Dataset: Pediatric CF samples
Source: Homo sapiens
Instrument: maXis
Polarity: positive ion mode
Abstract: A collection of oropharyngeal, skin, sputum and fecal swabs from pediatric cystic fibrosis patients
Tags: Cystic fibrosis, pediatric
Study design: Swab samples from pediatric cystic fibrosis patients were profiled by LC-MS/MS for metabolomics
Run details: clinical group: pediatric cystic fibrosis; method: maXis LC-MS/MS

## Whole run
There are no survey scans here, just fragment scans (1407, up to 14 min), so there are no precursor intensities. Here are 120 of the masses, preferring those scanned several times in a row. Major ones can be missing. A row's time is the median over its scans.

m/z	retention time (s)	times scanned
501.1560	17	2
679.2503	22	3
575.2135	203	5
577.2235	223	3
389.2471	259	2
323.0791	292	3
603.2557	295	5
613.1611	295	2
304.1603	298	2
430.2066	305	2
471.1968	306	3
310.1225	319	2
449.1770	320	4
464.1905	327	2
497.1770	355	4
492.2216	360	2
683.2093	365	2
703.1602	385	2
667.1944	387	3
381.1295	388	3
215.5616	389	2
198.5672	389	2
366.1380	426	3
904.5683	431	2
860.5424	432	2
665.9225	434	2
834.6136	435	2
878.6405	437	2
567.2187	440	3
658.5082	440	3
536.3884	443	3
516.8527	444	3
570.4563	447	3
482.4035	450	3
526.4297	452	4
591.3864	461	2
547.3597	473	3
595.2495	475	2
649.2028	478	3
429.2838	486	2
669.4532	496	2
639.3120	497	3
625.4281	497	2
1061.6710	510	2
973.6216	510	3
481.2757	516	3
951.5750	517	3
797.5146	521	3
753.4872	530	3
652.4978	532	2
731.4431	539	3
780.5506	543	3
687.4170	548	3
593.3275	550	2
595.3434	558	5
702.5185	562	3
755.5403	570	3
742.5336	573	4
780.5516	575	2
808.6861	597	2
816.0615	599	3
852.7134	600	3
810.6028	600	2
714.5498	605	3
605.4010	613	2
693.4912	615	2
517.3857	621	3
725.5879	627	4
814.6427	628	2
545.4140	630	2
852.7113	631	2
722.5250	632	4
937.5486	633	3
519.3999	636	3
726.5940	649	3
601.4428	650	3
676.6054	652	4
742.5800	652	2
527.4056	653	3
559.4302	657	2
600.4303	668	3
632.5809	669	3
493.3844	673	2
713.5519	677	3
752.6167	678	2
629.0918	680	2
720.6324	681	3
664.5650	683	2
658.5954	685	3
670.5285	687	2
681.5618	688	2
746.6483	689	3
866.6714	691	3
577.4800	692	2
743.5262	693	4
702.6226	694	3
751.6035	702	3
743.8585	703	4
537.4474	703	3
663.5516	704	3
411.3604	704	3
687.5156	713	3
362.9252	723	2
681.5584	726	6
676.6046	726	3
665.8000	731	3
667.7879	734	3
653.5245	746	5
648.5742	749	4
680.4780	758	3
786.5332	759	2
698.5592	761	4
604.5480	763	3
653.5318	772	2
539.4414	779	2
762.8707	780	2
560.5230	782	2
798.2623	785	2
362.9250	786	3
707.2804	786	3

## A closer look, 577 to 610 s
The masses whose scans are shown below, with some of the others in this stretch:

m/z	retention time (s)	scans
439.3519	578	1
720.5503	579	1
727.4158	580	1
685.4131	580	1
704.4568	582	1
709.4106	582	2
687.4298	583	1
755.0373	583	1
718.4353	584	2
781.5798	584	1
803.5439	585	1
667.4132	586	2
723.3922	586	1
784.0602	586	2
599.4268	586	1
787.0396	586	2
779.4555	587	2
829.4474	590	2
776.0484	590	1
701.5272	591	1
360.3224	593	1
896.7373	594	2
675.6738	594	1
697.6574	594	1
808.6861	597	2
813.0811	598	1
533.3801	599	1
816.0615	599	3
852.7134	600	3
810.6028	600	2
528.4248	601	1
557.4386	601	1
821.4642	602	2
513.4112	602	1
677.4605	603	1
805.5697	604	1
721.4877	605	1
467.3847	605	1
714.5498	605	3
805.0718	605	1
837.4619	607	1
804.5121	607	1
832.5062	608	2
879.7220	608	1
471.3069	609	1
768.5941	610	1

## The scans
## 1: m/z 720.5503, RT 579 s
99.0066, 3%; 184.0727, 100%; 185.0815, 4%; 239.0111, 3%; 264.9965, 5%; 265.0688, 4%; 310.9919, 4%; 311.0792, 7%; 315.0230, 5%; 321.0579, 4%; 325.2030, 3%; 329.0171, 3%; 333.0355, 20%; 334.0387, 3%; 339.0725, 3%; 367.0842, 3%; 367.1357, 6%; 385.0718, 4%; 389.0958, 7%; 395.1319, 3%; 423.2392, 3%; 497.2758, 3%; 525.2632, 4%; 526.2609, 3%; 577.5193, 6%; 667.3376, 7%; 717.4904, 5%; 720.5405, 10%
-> phosphatidylcholine; PC 31:0; C39H78NO8P; [M+H]+.
Assigned peaks: 577.5193 C37H69O4+ | 184.0727 C5H15NO4P+

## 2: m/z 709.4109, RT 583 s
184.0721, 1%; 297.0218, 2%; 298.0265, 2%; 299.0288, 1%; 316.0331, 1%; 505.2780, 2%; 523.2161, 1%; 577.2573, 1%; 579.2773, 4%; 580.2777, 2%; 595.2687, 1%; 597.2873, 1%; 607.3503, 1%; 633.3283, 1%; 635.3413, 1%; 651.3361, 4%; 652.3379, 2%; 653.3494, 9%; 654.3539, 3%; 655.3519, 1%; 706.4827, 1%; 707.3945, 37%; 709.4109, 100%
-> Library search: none. Ranked ion formulas (unconfirmed): C31H66O15P+, score 0.19; C36H62NaO12+, score 0.10. Neutral losses: C4H8 to 653.3494.

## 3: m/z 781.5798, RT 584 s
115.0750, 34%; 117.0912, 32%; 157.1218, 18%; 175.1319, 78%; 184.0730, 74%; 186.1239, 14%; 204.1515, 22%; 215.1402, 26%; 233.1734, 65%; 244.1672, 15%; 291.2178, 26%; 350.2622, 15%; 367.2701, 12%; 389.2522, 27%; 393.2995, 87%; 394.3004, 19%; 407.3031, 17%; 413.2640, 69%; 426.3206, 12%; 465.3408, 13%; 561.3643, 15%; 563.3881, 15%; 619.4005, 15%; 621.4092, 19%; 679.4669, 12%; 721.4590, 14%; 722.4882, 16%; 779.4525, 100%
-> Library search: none. Formula: undetermined. Small ions: 157.1218 C9H17O2+, 117.0912 C6H13O2+, 115.0750 C6H11O2+.

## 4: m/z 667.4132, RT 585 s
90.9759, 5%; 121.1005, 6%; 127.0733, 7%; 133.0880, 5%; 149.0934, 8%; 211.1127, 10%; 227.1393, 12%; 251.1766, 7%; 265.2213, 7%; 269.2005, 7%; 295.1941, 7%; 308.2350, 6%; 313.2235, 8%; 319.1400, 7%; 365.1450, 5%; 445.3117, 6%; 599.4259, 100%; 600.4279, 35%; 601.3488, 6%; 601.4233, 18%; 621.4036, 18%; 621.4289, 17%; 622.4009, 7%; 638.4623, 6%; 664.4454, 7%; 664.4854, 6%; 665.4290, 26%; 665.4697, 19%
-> Tentative composition C38H60NaO8+. A better scan would help confirm this.

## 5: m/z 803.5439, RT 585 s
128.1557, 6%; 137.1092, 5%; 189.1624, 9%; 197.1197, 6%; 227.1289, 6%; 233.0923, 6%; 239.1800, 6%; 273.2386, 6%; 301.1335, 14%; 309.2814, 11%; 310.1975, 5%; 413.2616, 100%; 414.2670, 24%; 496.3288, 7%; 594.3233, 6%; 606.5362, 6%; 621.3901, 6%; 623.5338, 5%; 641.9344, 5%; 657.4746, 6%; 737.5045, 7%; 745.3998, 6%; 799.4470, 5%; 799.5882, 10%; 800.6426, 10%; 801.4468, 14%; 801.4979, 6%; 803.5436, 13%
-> Composition C48H76NaO8+; not identified further. A better scan would help confirm this. Some main peaks are unassigned, so the spectrum may be mixed.

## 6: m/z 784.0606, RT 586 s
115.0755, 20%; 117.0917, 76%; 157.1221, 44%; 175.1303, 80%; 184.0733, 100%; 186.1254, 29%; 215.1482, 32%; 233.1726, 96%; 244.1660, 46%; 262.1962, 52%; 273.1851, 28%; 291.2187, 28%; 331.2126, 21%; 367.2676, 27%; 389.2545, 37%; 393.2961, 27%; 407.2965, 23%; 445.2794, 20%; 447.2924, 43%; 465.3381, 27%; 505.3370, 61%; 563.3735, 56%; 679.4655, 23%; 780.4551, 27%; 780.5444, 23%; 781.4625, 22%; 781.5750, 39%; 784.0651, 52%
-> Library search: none. Formula: undetermined. Small ions: 157.1221 C9H17O2+, 115.0755 C6H11O2+.

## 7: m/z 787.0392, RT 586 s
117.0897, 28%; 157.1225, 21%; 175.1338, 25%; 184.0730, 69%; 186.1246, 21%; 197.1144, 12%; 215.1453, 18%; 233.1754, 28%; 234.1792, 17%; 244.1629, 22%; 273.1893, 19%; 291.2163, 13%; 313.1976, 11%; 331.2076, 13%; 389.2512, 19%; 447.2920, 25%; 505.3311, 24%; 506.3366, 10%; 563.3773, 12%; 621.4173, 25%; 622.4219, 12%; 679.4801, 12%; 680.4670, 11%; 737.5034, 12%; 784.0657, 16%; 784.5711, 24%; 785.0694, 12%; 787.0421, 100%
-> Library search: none. Formula: undetermined. Small ions: 157.1225 C9H17O2+.

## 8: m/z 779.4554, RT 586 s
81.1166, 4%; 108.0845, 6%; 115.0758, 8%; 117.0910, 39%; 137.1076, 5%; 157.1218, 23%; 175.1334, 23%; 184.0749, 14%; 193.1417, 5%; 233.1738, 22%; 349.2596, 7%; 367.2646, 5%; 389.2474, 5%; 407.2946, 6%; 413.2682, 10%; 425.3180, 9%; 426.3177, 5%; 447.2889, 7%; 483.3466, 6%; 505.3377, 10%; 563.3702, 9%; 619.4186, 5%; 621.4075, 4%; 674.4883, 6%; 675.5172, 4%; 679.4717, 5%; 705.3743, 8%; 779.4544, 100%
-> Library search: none. Formula: undetermined. Small ions: 157.1218 C9H17O2+, 137.1076 C8H13N2+, 117.0910 C6H13O2+, 115.0758 C6H11O2+.

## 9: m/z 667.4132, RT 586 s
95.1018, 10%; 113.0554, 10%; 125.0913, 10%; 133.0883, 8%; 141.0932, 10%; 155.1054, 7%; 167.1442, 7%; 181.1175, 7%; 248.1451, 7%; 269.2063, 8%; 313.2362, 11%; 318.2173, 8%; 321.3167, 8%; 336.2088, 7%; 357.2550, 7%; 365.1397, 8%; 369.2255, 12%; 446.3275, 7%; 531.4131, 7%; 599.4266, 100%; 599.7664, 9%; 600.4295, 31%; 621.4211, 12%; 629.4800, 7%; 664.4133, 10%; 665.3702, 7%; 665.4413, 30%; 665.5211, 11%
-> Tentative composition C38H60NaO8+. A better scan would help confirm this.
Assigned peaks: 531.4131 C35H56NaO2+ | 313.2362 C18H33O4+ | 155.1054 C9H15O2+

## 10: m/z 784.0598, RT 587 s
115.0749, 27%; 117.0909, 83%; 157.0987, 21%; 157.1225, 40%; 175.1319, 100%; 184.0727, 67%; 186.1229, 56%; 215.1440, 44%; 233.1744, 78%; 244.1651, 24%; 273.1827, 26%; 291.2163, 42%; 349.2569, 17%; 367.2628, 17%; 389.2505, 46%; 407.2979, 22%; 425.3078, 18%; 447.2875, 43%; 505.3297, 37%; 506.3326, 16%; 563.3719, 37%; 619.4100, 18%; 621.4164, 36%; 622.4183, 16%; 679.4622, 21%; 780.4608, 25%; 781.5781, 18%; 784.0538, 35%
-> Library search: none. Formula: undetermined. Small ions: 157.1225 C9H17O2+, 117.0909 C6H13O2+.

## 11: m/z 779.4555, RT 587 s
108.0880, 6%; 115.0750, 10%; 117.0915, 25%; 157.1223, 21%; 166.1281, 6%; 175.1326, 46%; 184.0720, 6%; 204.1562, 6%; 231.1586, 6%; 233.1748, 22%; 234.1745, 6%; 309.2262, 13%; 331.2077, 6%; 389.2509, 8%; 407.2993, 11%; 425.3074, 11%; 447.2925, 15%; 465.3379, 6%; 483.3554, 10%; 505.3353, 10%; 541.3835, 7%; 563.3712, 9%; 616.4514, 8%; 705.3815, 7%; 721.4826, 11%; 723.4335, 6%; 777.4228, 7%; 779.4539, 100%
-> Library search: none. Formula: undetermined. Small ions: 157.1223 C9H17O2+, 117.0915 C6H13O2+, 115.0750 C6H11O2+.

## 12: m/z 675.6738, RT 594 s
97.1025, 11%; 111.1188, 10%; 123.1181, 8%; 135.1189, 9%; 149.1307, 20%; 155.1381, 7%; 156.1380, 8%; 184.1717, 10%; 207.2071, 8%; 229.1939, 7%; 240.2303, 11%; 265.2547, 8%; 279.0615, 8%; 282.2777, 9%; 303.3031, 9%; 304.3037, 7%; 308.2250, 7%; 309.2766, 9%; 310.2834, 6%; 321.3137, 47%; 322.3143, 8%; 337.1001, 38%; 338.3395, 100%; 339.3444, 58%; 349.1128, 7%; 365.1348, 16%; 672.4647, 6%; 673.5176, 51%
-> Tentative composition C44H87N2O2+.

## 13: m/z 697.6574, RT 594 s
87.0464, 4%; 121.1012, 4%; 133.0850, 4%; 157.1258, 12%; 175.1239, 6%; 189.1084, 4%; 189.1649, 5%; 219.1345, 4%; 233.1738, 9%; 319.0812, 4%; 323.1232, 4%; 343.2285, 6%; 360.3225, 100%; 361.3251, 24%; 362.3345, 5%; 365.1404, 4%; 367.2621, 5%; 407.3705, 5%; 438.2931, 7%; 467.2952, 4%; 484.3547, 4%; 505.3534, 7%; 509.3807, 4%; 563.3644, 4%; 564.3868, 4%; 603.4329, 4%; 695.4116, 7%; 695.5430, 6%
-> Tentative composition C44H86N2NaO2+. Another ion of the same compound would help confirm this.
Assigned peaks: 360.3225 C22H43NNaO+ | 121.1012 C9H13+

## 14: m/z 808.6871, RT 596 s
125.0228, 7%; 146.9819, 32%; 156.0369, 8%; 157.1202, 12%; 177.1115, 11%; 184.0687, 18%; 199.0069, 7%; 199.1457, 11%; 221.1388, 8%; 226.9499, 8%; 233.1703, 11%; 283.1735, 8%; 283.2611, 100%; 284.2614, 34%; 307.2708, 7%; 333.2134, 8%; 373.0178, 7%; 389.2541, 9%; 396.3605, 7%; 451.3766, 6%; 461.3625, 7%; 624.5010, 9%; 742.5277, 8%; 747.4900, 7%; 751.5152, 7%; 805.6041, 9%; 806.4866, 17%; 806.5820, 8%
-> Tentative composition C45H94NO10+. A better scan would help confirm this.

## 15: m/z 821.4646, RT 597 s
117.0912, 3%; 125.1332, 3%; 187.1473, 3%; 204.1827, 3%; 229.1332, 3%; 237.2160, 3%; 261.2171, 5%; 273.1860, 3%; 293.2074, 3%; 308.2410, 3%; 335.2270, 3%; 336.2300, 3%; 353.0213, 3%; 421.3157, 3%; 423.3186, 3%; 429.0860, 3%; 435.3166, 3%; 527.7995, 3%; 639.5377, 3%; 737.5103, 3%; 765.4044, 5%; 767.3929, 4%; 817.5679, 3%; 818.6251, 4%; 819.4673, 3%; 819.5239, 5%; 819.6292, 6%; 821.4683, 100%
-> Tentative composition C42H70NaO14+. A better scan would help confirm this.

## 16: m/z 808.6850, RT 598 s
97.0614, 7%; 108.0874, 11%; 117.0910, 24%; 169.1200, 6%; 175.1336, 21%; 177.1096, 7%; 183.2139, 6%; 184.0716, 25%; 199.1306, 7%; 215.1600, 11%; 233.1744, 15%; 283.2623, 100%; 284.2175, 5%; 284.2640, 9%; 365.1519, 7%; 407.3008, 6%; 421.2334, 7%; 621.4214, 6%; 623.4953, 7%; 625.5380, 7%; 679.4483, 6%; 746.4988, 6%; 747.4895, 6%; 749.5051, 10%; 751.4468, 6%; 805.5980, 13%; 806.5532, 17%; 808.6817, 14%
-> Tentatively CCCCCCCCCCCCCCCC(=O)OCCOCCOCCOCCOCCOCCOCCOCCOCCCCCCCCCCCCC or a related isomer (C45H90O10, [M+NH4]+). A better scan would help confirm this.
Assigned peaks: 808.6817 C45H94NO10+ (precursor) | 407.3008 C21H43O7+ | 283.2623 C18H35O2+ | 233.1744 C12H25O4+ | 117.0910 C6H13O2+

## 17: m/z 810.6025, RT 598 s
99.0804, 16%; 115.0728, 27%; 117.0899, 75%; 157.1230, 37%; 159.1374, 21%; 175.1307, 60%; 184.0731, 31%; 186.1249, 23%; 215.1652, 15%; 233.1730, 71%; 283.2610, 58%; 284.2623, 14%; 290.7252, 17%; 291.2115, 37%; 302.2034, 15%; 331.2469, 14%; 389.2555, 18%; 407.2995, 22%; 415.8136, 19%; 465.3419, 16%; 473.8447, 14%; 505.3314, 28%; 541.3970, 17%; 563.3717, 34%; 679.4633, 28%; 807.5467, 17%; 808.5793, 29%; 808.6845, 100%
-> Tentative composition C46H85NO8P+. A better scan would help confirm this.

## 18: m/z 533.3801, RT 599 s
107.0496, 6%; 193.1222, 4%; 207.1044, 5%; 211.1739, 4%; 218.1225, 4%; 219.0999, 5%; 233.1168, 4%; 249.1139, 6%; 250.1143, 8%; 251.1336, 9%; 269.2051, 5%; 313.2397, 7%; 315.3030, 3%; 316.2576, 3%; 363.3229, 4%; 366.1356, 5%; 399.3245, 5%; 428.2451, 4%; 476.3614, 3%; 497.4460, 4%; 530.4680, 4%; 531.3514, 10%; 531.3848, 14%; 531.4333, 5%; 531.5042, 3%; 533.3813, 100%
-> Tentative composition C30H54NaO6+. Another ion of the same compound would help confirm this.

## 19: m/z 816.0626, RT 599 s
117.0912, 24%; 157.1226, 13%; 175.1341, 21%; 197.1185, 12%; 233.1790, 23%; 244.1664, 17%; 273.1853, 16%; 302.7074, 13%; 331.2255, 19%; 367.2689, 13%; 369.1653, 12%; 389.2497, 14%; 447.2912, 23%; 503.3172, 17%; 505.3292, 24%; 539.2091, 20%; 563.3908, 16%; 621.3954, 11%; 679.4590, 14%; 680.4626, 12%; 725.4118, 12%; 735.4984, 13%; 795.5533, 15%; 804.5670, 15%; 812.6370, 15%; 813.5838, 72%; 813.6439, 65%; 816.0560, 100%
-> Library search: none. Formula: undetermined. Small ions: 157.1226 C9H17O2+, 117.0912 C6H13O2+.

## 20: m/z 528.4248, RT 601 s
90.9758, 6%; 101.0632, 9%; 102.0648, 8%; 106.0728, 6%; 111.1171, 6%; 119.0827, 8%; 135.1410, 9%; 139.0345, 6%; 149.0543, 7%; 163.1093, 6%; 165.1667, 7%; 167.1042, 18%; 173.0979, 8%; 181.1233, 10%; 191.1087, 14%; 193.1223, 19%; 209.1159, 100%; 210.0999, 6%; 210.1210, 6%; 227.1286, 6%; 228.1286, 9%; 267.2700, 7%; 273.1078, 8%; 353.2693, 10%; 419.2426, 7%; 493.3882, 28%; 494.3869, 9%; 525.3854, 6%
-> Ion C30H58NO6+, likely [M+NH4]+ of C30H54O6; structure open. A better scan would help confirm this.
Assigned peaks: 493.3882 C30H53O5+ (H2O + NH3 lost) | 353.2693 C21H37O4+ | 209.1159 C12H17O3+ | 193.1223 C12H17O2+ | 111.1171 C8H15+

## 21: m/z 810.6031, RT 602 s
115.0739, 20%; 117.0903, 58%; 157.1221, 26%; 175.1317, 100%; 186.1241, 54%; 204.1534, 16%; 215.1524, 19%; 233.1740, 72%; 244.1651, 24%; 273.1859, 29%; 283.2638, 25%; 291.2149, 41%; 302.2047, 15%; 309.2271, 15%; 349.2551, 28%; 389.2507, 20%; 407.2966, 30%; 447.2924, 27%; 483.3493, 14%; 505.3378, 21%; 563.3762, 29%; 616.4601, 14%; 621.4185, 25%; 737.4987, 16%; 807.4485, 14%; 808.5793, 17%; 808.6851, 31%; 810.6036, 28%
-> Tentatively the lipid PC 38:4 (C46H84NO8P, [M+H]+). A better scan would help confirm this.
Assigned peaks: 810.6036 C46H85NO8P+ (precursor) | 616.4601 C38H65O4P+• | 291.2149 C15H31O5+ | 283.2638 C18H35O2+ | 233.1740 C12H25O4+ | 175.1317 C9H19O3+ | 157.1221 C9H17O2+ | 117.0903 C6H13O2+

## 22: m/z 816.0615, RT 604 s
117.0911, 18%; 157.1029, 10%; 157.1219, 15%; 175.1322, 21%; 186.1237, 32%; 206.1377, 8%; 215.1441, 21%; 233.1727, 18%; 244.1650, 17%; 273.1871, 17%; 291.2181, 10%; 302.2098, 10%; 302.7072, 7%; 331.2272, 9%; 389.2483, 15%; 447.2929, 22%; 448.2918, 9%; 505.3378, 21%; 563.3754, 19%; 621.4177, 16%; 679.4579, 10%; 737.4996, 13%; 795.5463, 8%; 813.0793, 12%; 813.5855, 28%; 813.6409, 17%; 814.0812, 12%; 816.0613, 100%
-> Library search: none. Formula: undetermined. Small ions: 157.1219 C9H17O2+, 117.0911 C6H13O2+.

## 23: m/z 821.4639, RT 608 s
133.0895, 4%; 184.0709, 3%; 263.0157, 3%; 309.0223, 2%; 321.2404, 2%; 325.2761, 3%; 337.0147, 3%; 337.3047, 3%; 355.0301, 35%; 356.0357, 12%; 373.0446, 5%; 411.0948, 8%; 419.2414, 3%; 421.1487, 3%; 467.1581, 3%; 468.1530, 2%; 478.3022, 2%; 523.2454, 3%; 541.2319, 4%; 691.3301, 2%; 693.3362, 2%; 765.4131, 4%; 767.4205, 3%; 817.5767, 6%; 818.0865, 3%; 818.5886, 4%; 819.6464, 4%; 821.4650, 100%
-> Tentative composition C42H70NaO14+. A better scan would help confirm this.
Assigned peaks: 821.4650 C42H70NaO14+ (precursor) | 691.3301 C34H52NaO13+ | 421.1487 C21H25O9+ | 355.0301 C14H11O11+ | 337.0147 C12H10NaO10+ | 263.0157 C10H8NaO7+

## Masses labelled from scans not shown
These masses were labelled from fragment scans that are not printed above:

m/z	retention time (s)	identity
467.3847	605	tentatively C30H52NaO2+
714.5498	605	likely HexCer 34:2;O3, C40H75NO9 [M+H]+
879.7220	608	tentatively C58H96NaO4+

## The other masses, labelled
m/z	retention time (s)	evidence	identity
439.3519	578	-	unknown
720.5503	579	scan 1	PC 31:0, C39H78NO8P [M+H]+
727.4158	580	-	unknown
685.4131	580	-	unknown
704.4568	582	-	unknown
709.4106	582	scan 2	unknown
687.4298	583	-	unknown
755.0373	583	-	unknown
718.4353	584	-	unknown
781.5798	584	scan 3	unknown
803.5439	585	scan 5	probably C48H76NaO8+ (the spectrum may be mixed)
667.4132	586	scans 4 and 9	tentatively C38H60NaO8+
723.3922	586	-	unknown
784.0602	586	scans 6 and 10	unknown
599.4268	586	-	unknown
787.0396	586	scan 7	unknown
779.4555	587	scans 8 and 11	unknown
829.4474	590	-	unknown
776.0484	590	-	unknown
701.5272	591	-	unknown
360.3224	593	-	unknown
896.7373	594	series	probably a PEG-type polymer or detergent, in a series 44.026 Da apart in neutral mass
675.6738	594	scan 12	tentatively C44H87N2O2+
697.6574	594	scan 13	tentatively C44H86N2NaO2+
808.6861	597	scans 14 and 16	tentatively CCCCCCCCCCCCCCCC(=O)OCCOCCOCCOCCOCCOCCOCCOCCOCCCCCCCCCCCCC or an isomer, C45H90O10 [M+NH4]+, usually a lab contaminant
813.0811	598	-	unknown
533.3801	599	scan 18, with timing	probably [M+Na]+ of the molecule that gives 528.4248 (C30H54O6)
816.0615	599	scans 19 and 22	unknown
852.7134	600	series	probably a PEG-type polymer or detergent, in a series 44.026 Da apart in neutral mass
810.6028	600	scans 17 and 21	tentatively PC 38:4, C46H84NO8P [M+H]+
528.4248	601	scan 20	probably C30H54O6 [M+NH4]+
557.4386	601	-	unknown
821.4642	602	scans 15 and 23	tentatively C42H70NaO14+
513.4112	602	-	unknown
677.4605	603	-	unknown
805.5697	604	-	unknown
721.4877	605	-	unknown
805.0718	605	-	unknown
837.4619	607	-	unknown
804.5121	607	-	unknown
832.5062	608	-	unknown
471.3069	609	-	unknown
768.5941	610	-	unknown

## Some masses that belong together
- At 601 s, 2 masses probably come from one molecule, C30H54O6: 528.4248 [M+NH4]+ and 533.3801 [M+Na]+.